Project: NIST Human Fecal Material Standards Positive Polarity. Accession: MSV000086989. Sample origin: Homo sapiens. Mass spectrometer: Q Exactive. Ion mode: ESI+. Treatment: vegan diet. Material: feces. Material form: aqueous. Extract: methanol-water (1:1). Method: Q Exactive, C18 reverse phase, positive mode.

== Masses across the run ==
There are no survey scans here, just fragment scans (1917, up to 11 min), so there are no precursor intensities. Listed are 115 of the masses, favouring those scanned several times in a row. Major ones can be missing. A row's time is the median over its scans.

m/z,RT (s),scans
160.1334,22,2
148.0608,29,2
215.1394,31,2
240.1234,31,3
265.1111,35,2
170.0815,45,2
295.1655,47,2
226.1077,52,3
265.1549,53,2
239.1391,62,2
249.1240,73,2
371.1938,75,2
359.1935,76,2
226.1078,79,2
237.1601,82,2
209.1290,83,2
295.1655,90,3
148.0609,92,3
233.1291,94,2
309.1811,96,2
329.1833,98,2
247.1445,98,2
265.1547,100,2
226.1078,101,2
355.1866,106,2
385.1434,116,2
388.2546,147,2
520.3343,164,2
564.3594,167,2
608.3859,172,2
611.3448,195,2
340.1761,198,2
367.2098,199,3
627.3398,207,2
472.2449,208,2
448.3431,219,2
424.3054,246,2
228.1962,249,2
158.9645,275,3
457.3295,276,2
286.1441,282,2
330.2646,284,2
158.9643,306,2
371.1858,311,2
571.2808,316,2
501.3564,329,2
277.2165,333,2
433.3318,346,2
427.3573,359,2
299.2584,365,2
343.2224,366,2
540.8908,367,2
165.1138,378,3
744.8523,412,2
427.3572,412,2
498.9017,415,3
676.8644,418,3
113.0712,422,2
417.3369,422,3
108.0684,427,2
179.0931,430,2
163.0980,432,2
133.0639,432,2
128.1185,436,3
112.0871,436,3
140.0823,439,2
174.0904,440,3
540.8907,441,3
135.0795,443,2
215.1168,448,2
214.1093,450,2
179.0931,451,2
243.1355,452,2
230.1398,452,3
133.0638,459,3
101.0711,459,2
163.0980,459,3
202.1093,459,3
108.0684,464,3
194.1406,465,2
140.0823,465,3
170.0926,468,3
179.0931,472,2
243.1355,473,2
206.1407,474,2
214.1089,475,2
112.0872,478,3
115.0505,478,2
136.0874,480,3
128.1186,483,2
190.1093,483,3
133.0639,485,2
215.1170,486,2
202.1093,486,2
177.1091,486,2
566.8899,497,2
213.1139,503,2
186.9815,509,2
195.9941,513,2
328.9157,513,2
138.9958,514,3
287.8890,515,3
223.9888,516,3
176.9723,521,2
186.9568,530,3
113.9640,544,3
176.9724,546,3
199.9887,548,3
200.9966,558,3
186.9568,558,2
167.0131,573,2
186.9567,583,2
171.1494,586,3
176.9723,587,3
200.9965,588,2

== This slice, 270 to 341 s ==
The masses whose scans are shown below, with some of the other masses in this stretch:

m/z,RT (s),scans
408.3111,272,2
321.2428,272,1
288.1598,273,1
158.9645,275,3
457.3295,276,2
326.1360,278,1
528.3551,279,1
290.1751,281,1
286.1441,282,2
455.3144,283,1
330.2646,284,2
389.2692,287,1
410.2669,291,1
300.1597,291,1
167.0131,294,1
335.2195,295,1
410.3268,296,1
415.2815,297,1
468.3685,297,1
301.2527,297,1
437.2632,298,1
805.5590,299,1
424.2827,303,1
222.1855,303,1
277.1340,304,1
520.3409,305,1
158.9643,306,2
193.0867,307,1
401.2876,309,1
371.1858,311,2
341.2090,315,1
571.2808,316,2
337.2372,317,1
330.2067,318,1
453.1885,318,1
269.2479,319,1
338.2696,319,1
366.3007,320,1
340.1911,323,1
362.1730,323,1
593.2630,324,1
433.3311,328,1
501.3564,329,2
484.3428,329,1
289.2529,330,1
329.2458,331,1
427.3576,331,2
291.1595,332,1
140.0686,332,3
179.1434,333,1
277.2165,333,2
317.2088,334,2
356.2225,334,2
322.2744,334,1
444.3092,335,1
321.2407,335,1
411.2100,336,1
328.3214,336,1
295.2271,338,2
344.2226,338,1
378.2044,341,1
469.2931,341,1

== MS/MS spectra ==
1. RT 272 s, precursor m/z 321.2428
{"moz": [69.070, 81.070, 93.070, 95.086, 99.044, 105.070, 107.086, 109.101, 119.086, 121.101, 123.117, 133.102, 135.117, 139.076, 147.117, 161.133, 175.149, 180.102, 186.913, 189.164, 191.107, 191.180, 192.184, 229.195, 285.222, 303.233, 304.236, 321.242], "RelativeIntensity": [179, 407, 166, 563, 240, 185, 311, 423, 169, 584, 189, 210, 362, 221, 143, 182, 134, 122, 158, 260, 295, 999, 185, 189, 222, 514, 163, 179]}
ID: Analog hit: FA 20:3 | [M+H-H2O]+ | delta +31.9898 | +O2. Ion formula C20H33O3+. The link is tentative.
Annotated peaks: 321.242: precursor | 303.233: C20H31O2+ (H2O lost) | 191.180: C14H23+ | 191.107: C12H15O2+ | 189.164: C14H21+ | 175.149: C13H19+ | 161.133: C12H17+ | 147.117: C11H15+ | 139.076: C8H11O2+ | 135.117: C10H15+ | 133.102: C10H13+ | 123.117: C9H15+ | 121.101: C9H13+ | 119.086: C9H11+ | 109.101: C8H13+ | 107.086: C8H11+ | 105.070: C8H9+ | 99.044: C5H7O2+ | 95.086: C7H11+ | 93.070: C7H9+ | 81.070: C6H9+ | 69.070: C5H9+

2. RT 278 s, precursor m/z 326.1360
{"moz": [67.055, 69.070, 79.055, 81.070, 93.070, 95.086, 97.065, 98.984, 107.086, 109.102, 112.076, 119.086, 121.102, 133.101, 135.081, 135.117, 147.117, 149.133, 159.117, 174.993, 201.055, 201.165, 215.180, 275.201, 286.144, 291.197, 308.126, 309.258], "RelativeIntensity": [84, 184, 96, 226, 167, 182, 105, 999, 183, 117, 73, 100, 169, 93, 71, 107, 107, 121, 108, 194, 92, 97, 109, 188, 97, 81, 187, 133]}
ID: Losses from the precursor: H2O to 308.126. Tentative formulas, best first: C12H25NO7P+, score 0.55. If right, neutral C12H24NO7P, [M+H]+. If C12H25NO7P+: fragment formulas: 308.126 C12H23NO6P+, 159.117 C12H15+, 149.133 C11H17+, 147.117 C11H15+, 135.117 C10H15+, 135.081 C9H11O+, 133.101 C10H13+, 121.102 C9H13+, 119.086 C9H11+, 112.076 C6H10NO+, 109.102 C8H13+, 107.086 C8H11+, 98.984 H4O4P+, 97.065 C6H9O+, 95.086 C7H11+, 93.070 C7H9+, 81.070 C6H9+, 79.055 C6H7+, 69.070 C5H9+, 67.055 C5H7+.

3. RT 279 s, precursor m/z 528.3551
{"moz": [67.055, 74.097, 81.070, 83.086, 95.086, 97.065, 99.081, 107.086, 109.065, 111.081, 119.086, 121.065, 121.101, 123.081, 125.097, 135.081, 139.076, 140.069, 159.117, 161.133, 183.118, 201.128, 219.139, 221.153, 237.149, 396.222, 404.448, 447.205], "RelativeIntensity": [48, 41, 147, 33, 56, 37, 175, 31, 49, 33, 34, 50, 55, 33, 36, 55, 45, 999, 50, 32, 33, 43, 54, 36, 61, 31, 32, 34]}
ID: By mass alone: 135.081 C9H11O+, 121.101 C9H13+, 121.065 C8H9O+, 99.081 C6H11O+, 95.086 C7H11+, 81.070 C6H9+.

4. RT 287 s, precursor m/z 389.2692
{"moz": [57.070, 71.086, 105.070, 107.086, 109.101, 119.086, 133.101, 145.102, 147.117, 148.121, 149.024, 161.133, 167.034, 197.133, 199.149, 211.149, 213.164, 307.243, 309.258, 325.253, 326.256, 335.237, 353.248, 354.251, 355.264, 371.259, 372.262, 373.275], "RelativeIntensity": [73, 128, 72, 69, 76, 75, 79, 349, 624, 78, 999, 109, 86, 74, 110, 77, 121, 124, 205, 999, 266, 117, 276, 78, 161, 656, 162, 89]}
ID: Ion formula C24H37O4+; adduct and structure open. Class: Steroids and steroid derivatives.
Annotated peaks: 371.259: C24H35O3+ (H2O lost) | 353.248: C24H33O2+ (2 H2O lost) | 335.237: C24H31O+ (3 H2O lost) | 325.253: C23H33O+ (CH2O2 + H2O lost) | 309.258: C23H33+ (CH4O4 lost) | 307.243: C23H31+ | 213.164: C16H21+ | 211.149: C16H19+ | 199.149: C15H19+ | 197.133: C15H17+ | 167.034: C8H7O4+ | 161.133: C12H17+ | 149.024: C8H5O3+ | 147.117: C11H15+ | 145.102: C11H13+ | 133.101: C10H13+ | 119.086: C9H11+ | 109.101: C8H13+ | 107.086: C8H11+ | 105.070: C8H9+ | 71.086: C5H11+ | 57.070: C4H9+

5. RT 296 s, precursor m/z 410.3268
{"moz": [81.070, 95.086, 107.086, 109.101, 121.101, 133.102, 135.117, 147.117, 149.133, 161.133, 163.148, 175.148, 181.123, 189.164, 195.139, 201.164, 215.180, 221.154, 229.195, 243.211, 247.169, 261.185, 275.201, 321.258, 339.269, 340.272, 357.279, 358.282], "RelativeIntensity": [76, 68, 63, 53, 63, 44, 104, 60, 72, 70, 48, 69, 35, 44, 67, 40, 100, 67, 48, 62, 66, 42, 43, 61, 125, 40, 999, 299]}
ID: [M+NH4]+, C24H40O4, C(C)(CCC(=O)O)C1CCC2C3CCC4CC(O)CCC4(C)C3CC(O)C12C, Deoxycholic acid [level 2] Could also be ChenoDeoxyCholic acid (CC(CCC(=O)O)C1CCC2C3C(O)CC4CC(O)CCC4(C)C3CCC12C). Compound class: Lipids and lipid-like molecules / Steroids and steroid derivatives.
Annotated peaks: 357.279: C24H37O2+ (2 H2O + NH3 lost) | 339.269: C24H35O+ | 321.258: C24H33+ | 221.154: C14H21O2+ | 215.180: C16H23+ | 201.164: C15H21+ | 195.139: C12H19O2+ | 189.164: C14H21+ | 181.123: C11H17O2+ | 175.148: C13H19+ | 163.148: C12H19+ | 161.133: C12H17+ | 149.133: C11H17+ | 147.117: C11H15+ | 135.117: C10H15+ | 133.102: C10H13+ | 121.101: C9H13+ | 109.101: C8H13+ | 107.086: C8H11+ | 95.086: C7H11+ | 81.070: C6H9+

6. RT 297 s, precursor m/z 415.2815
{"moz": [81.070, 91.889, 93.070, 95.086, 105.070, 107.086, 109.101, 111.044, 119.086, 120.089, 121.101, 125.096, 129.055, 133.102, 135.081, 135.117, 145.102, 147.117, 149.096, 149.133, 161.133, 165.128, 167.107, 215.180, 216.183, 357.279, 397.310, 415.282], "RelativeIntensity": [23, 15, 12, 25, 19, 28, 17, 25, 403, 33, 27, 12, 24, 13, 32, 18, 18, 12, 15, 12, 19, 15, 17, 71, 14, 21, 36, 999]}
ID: Appears at about the same time as scan 5, and together they fit one molecule, C24H40O4, as [M+NH4]+ there and [M+Na]+ here. The ion is then C24H40NaO4+.
Annotated peaks: 415.282: precursor | 357.279: C24H37O2+ | 215.180: C16H23+ | 167.107: C10H15O2+ | 161.133: C12H17+ | 145.102: C11H13+ | 135.117: C10H15+ | 135.081: C9H11O+ | 129.055: C6H9O3+ | 121.101: C9H13+ | 119.086: C9H11+ | 111.044: C6H7O2+ | 109.101: C8H13+ | 107.086: C8H11+ | 105.070: C8H9+ | 95.086: C7H11+ | 81.070: C6H9+

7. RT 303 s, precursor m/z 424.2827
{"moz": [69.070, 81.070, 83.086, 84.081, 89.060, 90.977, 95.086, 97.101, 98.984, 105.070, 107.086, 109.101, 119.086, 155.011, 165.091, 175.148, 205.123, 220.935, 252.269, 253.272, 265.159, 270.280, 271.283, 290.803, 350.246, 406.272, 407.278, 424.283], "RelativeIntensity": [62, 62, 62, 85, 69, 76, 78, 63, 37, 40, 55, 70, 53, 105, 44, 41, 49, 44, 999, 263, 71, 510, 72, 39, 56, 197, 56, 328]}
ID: Best ion formula, uncertain: C20H43NO6P+. Class: Glycerophospholipids.
Annotated peaks: 424.283: precursor | 406.272: C20H41NO5P+ (H2O lost) | 350.246: C17H37NO4P+ (C3H6O2 lost) | 270.280: C17H36NO+ | 252.269: C17H34N+ | 205.123: C13H17O2+ | 175.148: C13H19+ | 165.091: C10H13O2+ | 155.011: C3H8O5P+ | 119.086: C9H11+ | 109.101: C8H13+ | 107.086: C8H11+ | 97.101: C7H13+ | 95.086: C7H11+ | 89.060: C4H9O2+ | 84.081: C5H10N+ | 83.086: C6H11+ | 81.070: C6H9+ | 69.070: C5H9+

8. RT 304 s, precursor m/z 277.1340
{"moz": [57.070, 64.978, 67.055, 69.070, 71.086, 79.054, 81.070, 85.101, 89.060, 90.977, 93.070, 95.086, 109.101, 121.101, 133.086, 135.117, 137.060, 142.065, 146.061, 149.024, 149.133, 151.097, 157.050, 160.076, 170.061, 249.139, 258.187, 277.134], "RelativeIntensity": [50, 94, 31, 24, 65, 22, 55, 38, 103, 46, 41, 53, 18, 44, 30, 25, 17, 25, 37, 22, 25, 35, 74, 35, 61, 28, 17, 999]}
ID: Losses from the precursor: CO to 249.139. By mass alone: 149.133 C11H17+, 142.065 C10H8N+, 135.117 C10H15+, 121.101 C9H13+, 109.101 C8H13+, 95.086 C7H11+, 93.070 C7H9+, 85.101 C6H13+, 81.070 C6H9+, 79.054 C6H7+, 71.086 C5H11+, 69.070 C5H9+, 67.055 C5H7+, 57.070 C4H9+.

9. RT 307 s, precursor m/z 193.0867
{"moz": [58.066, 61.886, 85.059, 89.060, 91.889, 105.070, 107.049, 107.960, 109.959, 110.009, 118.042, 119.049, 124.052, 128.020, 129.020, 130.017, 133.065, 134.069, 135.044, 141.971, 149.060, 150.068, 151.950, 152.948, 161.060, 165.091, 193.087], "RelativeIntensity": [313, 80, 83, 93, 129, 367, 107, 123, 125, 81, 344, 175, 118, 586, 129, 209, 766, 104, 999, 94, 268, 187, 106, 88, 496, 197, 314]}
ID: Ion formula C11H13O3+; adduct and structure open. May be an in-source fragment.
Annotated peaks: 193.087: precursor | 165.091: C10H13O2+ (CO lost) | 161.060: C10H9O2+ (CH4O lost) | 150.068: C9H10O2+• | 149.060: C9H9O2+ (C2H4O lost) | 135.044: C8H7O2+ (C3H6O lost) | 133.065: C9H9O+ (C2H4O2 lost) | 124.052: C7H8O2+• | 119.049: C8H7O+ (C3H6O2 lost) | 118.042: C8H6O+• | 107.049: C7H7O+ (C4H6O2 lost) | 105.070: C8H9+ (C3H4O3 lost)

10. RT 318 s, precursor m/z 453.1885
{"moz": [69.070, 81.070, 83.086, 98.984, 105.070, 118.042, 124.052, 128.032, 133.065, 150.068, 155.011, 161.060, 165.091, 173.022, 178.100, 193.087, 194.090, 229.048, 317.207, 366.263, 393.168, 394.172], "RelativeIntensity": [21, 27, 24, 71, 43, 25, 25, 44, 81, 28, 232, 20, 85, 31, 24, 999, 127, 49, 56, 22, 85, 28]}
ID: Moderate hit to 2-(4-Allyl-2,6-dimethoxyphenoxy)-1-(3,4-dimethoxyphenyl)propyl acetate, O(c1c(OC)cc(CC=C)cc1OC)C(C)C(OC(C)=O)c1ccc(OC)c(OC)c1; C24H30O7 as [M+Na]+. The formula is firmer than the structure.
Annotated peaks: 393.168: C22H26NaO5+ (C2H4O2 lost) | 193.087: C11H13O3+ | 165.091: C10H13O2+ | 161.060: C10H9O2+ | 133.065: C9H9O+ | 105.070: C8H9+

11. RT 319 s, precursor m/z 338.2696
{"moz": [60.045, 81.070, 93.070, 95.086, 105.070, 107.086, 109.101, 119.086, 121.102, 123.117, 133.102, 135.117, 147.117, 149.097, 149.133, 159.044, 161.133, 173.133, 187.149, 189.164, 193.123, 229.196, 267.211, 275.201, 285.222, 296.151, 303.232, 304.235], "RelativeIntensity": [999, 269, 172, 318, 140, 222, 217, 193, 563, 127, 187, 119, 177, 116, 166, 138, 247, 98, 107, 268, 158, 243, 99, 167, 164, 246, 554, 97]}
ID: Ion formula C20H36NO3+; adduct and structure open.
Annotated peaks: 303.232: C20H31O2+ (H2O + NH3 lost) | 285.222: C20H29O+ (2 H2O + NH3 lost) | 275.201: C18H27O2+ | 267.211: C20H27+ | 229.196: C17H25+ | 193.123: C12H17O2+ | 189.164: C14H21+ | 173.133: C13H17+ | 161.133: C12H17+ | 149.133: C11H17+ | 149.097: C10H13O+ | 147.117: C11H15+ | 135.117: C10H15+ | 133.102: C10H13+ | 123.117: C9H15+ | 121.102: C9H13+ | 119.086: C9H11+ | 109.101: C8H13+ | 107.086: C8H11+ | 105.070: C8H9+ | 95.086: C7H11+ | 93.070: C7H9+ | 81.070: C6H9+

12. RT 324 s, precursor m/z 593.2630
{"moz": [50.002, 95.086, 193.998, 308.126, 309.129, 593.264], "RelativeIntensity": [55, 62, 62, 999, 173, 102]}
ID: Ion formula C34H38N2NaO6+; adduct and structure open.
Annotated peaks: 593.264: precursor | 308.126: C17H19NNaO3+ | 95.086: C7H11+

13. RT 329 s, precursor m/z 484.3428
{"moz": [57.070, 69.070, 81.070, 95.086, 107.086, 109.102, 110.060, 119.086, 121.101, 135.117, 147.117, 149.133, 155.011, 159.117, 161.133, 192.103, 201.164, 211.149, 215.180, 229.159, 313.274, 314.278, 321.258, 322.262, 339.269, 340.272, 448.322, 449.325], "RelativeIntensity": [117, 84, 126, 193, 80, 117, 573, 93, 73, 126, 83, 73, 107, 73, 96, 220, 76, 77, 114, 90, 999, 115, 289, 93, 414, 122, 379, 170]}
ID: Ion formula C30H46NO4+; adduct and structure open. Class: Steroids and steroid derivatives.
Annotated peaks: 448.322: C30H42NO2+ (2 H2O lost) | 339.269: C24H35O+ | 321.258: C24H33+ | 313.274: C19H37O3+ | 229.159: C16H21O+ | 215.180: C16H23+ | 211.149: C16H19+ | 201.164: C15H21+ | 192.103: C11H14NO2+ | 161.133: C12H17+ | 159.117: C12H15+ | 149.133: C11H17+ | 147.117: C11H15+ | 135.117: C10H15+ | 121.101: C9H13+ | 119.086: C9H11+ | 110.060: C6H8NO+ | 109.102: C8H13+ | 107.086: C8H11+ | 95.086: C7H11+ | 81.070: C6H9+ | 69.070: C5H9+ | 57.070: C4H9+

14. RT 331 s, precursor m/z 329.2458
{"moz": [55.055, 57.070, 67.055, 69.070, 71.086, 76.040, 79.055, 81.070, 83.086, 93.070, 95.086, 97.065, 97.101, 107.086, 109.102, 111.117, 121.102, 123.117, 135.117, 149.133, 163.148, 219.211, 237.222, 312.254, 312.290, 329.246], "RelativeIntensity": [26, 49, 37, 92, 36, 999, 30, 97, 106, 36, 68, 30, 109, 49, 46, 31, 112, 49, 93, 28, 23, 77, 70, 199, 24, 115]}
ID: Best ion formula, uncertain: C20H34NaO2+. Another ion of the same compound would help confirm this. Some main peaks are unassigned, so the spectrum may be mixed.

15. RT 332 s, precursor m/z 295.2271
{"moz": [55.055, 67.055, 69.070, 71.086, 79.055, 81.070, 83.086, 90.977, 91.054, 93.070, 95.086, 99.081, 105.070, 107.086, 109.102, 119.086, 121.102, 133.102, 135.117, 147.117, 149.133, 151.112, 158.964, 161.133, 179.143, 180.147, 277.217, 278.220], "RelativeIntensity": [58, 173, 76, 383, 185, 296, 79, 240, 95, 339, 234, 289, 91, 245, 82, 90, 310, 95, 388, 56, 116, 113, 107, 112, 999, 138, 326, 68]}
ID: FA 18:3;O, C18H30O3, [M+H]+ (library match). Compound class: fatty acid.
Annotated peaks: 277.217: C18H29O2+ (H2O lost) | 179.143: C12H19O+ | 161.133: C12H17+ | 151.112: C10H15O+ | 149.133: C11H17+ | 147.117: C11H15+ | 135.117: C10H15+ | 133.102: C10H13+ | 121.102: C9H13+ | 119.086: C9H11+ | 109.102: C8H13+ | 107.086: C8H11+ | 105.070: C8H9+ | 99.081: C6H11O+ | 95.086: C7H11+ | 93.070: C7H9+ | 91.054: C7H7+ | 83.086: C6H11+ | 81.070: C6H9+ | 79.055: C6H7+ | 71.086: C5H11+ | 69.070: C5H9+ | 67.055: C5H7+ | 55.055: C4H7+

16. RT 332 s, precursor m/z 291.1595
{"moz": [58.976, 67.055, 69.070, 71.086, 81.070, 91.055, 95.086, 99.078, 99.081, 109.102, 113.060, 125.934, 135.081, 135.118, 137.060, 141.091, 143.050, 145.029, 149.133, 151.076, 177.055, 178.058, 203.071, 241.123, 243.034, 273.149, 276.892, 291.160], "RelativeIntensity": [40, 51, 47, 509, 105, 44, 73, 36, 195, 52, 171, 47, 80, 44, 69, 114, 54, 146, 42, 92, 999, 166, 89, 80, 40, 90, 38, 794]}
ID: Tentatively 3-hydroxy-1-(4-hydroxy-3-methoxyphenyl)deca-1,3-dien-5-one, CCCCCC(=O)C=C(O)C=Cc1ccc(O)c(OC)c1 (C17H22O4, [M+H]+).
Annotated peaks: 291.160: precursor | 273.149: C17H21O3+ (H2O lost) | 241.123: C16H17O2+ | 203.071: C12H11O3+ (C5H12O lost) | 177.055: C10H9O3+ | 151.076: C9H11O2+ | 149.133: C11H17+ | 145.029: C9H5O2+ | 143.050: C10H7O+ | 141.091: C8H13O2+ | 137.060: C8H9O2+ | 135.118: C10H15+ | 135.081: C9H11O+ | 113.060: C6H9O2+ | 109.102: C8H13+ | 99.081: C6H11O+ | 95.086: C7H11+ | 91.055: C7H7+ | 81.070: C6H9+ | 71.086: C5H11+ | 69.070: C5H9+ | 67.055: C5H7+
Candidates for C17H22O4 [M+H]+, with the chance of each: 3-hydroxy-1-(4-hydroxy-3-methoxyphenyl)deca-1,3-dien-5-one, CCCCCC(=O)C=C(O)C=Cc1ccc(O)c(OC)c1: 0.53 | CCCCCC(=O)C=C(O)C=Cc1ccc(O)c(CO)c1: 0.04 | other: 0.43

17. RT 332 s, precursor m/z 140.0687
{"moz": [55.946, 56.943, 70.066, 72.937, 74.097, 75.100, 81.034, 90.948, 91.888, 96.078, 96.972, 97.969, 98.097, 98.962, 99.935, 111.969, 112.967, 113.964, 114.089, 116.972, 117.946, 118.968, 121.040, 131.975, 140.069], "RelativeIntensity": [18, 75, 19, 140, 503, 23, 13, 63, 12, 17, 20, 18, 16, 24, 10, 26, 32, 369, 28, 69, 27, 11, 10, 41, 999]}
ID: Likely inorganic or metal-containing ion. A better scan would help confirm this.

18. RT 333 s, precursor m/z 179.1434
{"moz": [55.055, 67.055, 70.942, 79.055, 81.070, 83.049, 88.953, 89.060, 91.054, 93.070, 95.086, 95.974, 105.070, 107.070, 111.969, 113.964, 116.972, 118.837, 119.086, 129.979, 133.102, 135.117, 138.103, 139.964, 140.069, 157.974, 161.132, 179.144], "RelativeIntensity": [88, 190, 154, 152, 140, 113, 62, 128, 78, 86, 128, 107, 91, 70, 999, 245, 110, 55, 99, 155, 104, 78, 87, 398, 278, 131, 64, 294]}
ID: Ion formula C12H19O+; adduct and structure open. Some main peaks are unassigned, so the spectrum may be mixed.

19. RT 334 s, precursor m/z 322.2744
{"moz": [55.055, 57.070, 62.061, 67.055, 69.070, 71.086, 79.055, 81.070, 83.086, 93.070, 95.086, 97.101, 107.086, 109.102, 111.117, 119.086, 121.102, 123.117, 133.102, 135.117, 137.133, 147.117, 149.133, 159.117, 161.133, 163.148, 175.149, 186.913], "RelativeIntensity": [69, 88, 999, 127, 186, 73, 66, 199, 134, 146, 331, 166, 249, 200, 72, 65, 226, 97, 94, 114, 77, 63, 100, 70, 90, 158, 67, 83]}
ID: Lipid: NAE 18:3 (C20H35NO2, [M+H]+).
Annotated peaks: 175.149: C13H19+ | 163.148: C12H19+ | 161.133: C12H17+ | 159.117: C12H15+ | 149.133: C11H17+ | 147.117: C11H15+ | 137.133: C10H17+ | 135.117: C10H15+ | 133.102: C10H13+ | 123.117: C9H15+ | 121.102: C9H13+ | 119.086: C9H11+ | 111.117: C8H15+ | 109.102: C8H13+ | 107.086: C8H11+ | 97.101: C7H13+ | 95.086: C7H11+ | 93.070: C7H9+ | 83.086: C6H11+ | 81.070: C6H9+ | 79.055: C6H7+ | 71.086: C5H11+ | 69.070: C5H9+ | 67.055: C5H7+ | 62.061: C2H8NO+ | 57.070: C4H9+ | 55.055: C4H7+

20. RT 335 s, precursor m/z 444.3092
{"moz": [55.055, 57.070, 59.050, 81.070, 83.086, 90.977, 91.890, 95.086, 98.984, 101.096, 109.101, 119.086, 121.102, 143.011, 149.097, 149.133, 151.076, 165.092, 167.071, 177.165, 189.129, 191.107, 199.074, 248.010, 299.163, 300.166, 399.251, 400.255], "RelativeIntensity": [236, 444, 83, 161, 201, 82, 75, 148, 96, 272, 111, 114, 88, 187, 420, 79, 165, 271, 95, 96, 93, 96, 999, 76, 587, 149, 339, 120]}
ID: Likely formula C20H43O7P ([M+NH4]+, ion C20H47NO7P+). A better scan would help confirm this.
Annotated peaks: 399.251: C18H40O7P+ (C2H7N lost) | 299.163: C12H28O6P+ | 199.074: C6H16O5P+ | 191.107: C12H15O2+ | 189.129: C13H17O+ | 177.165: C13H21+ | 167.071: C9H11O3+ | 165.092: C10H13O2+ | 151.076: C9H11O2+ | 149.133: C11H17+ | 149.097: C10H13O+ | 143.011: C2H8O5P+ | 121.102: C9H13+ | 119.086: C9H11+ | 109.101: C8H13+ | 101.096: C6H13O+ | 98.984: H4O4P+ | 95.086: C7H11+ | 83.086: C6H11+ | 81.070: C6H9+ | 59.050: C3H7O+ | 57.070: C4H9+ | 55.055: C4H7+

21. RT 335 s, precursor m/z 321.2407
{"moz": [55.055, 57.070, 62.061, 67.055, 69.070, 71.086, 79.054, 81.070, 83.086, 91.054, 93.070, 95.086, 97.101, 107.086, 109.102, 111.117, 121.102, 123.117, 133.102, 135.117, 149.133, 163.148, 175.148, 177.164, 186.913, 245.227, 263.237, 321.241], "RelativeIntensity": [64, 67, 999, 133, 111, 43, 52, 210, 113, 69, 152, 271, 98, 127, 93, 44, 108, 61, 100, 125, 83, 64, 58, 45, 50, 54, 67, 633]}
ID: Ion formula C18H34NaO3+; adduct and structure open.
Annotated peaks: 321.241: precursor | 263.237: C18H31O+ | 245.227: C18H29+ | 177.164: C13H21+ | 175.148: C13H19+ | 163.148: C12H19+ | 149.133: C11H17+ | 135.117: C10H15+ | 133.102: C10H13+ | 123.117: C9H15+ | 121.102: C9H13+ | 111.117: C8H15+ | 109.102: C8H13+ | 107.086: C8H11+ | 97.101: C7H13+ | 95.086: C7H11+ | 93.070: C7H9+ | 91.054: C7H7+ | 83.086: C6H11+ | 81.070: C6H9+ | 79.054: C6H7+ | 71.086: C5H11+ | 69.070: C5H9+ | 67.055: C5H7+ | 57.070: C4H9+ | 55.055: C4H7+
Candidates for C18H34O3 [M+Na]+, with the chance of each: FA 18:1+1O, CCCCCCCCC1OC1CCCCCCCC(=O)O: 0.28 | other: 0.72

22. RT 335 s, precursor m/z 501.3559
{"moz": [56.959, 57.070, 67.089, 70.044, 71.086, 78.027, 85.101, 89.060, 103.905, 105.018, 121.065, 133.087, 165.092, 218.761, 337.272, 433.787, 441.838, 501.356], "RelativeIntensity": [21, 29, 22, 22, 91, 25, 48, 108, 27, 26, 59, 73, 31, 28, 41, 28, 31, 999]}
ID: Likely formula C29H50O5 ([M+Na]+, ion C29H50NaO5+). Another ion of the same compound would help confirm this.
Annotated peaks: 501.356: precursor | 337.272: C19H38NaO3+ | 165.092: C10H13O2+ | 121.065: C8H9O+ | 105.018: C3H5O4+ | 85.101: C6H13+ | 71.086: C5H11+ | 57.070: C4H9+

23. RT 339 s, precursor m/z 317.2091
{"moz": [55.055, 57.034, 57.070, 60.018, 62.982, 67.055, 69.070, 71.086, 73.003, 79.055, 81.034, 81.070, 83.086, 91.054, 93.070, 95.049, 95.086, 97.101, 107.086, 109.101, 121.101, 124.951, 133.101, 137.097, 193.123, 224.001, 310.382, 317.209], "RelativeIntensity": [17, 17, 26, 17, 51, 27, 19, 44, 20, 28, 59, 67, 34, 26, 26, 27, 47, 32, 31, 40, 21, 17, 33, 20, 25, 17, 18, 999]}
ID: Comes out with scan 15, and the two masses fit one molecule, C18H30O3, as [M+H]+ there and [M+Na]+ here. So this ion is probably C18H30NaO3+.
Annotated peaks: 317.209: precursor | 193.123: C12H17O2+ | 137.097: C9H13O+ | 133.101: C10H13+ | 121.101: C9H13+ | 109.101: C8H13+ | 107.086: C8H11+ | 97.101: C7H13+ | 95.086: C7H11+ | 95.049: C6H7O+ | 93.070: C7H9+ | 91.054: C7H7+ | 83.086: C6H11+ | 81.070: C6H9+ | 81.034: C5H5O+ | 79.055: C6H7+ | 71.086: C5H11+ | 69.070: C5H9+ | 67.055: C5H7+ | 57.070: C4H9+ | 57.034: C3H5O+ | 55.055: C4H7+

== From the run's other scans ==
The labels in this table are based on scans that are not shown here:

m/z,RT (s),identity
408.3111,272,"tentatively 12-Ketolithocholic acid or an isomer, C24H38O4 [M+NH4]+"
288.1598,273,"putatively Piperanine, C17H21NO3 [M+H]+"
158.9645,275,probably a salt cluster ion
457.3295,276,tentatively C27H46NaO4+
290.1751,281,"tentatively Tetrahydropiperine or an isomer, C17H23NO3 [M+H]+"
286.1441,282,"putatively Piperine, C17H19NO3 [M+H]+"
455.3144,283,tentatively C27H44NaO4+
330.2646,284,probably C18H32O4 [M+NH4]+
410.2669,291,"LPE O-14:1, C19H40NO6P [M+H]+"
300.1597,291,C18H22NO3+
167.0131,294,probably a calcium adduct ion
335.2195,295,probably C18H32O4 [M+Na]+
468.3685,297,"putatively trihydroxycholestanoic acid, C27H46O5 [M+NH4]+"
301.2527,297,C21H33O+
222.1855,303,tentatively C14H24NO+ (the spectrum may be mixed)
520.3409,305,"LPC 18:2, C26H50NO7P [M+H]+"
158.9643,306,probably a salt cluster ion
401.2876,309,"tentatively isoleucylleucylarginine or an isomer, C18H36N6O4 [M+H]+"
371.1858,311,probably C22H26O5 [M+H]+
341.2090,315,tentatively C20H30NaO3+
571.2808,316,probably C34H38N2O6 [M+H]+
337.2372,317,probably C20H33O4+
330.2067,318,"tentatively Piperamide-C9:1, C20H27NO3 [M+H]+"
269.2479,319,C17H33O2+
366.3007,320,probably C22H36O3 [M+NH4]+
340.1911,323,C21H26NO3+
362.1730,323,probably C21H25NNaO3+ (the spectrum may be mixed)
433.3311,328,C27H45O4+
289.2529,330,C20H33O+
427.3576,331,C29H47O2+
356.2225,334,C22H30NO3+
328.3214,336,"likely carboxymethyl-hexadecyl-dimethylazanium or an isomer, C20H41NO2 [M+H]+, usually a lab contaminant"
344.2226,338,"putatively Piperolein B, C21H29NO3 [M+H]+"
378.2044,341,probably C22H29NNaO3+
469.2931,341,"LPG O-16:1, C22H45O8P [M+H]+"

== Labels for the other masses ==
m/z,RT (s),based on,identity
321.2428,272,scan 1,C20H33O3+
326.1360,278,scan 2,no label
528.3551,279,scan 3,no label
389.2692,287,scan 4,C24H37O4+
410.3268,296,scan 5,"putatively Deoxycholic acid or an isomer, C24H40O4 [M+NH4]+"
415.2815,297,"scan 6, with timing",probably [M+Na]+ of the molecule that gives 410.3268 (putatively Deoxycholic acid or an isomer)
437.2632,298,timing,probably [M+2Na-H]+ of the molecule that gives 410.3268 (putatively Deoxycholic acid or an isomer)
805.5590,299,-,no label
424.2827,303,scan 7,tentatively C20H43NO6P+
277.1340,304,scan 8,no label
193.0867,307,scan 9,C11H13O3+
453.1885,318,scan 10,"tentatively 2-(4-Allyl-2,6-dimethoxyphenoxy)-1-(3,4-dimethoxyphenyl)propyl acetate or an isomer, C24H30O7 [M+Na]+"
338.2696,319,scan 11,C20H36NO3+
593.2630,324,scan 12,C34H38N2NaO6+
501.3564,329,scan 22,probably C29H50O5 [M+Na]+
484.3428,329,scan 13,C30H46NO4+
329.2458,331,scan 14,tentatively C20H34NaO2+ (the spectrum may be mixed)
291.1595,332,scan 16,"tentatively 3-hydroxy-1-(4-hydroxy-3-methoxyphenyl)deca-1,3-dien-5-one, C17H22O4 [M+H]+"
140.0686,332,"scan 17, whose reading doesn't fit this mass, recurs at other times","no label (perhaps background, or a peak's tail)"
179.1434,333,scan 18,probably C12H19O+ (the spectrum may be mixed)
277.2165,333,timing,probably [M+H-H2O]+ of the molecule that gives 295.2271 (putatively FA 18:3;O)
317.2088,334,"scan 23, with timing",probably [M+Na]+ of the molecule that gives 295.2271 (putatively FA 18:3;O)
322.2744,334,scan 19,"NAE 18:3, C20H35NO2 [M+H]+"
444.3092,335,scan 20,probably C20H43O7P [M+NH4]+
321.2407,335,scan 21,C18H34NaO3+
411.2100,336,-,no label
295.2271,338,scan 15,"putatively FA 18:3;O, C18H30O3 [M+H]+"

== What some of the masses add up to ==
- At 296 s, 3 masses probably come from one molecule, putatively Deoxycholic acid or an isomer (C24H40O4): 410.3268 [M+NH4]+, 415.2815 [M+Na]+ and 437.2632 [M+2Na-H]+.
- At 338 s, 3 masses probably come from one molecule, putatively FA 18:3;O (C18H30O3): 295.2271 [M+H]+, 317.2088 [M+Na]+ and 277.2165 [M+H-H2O]+.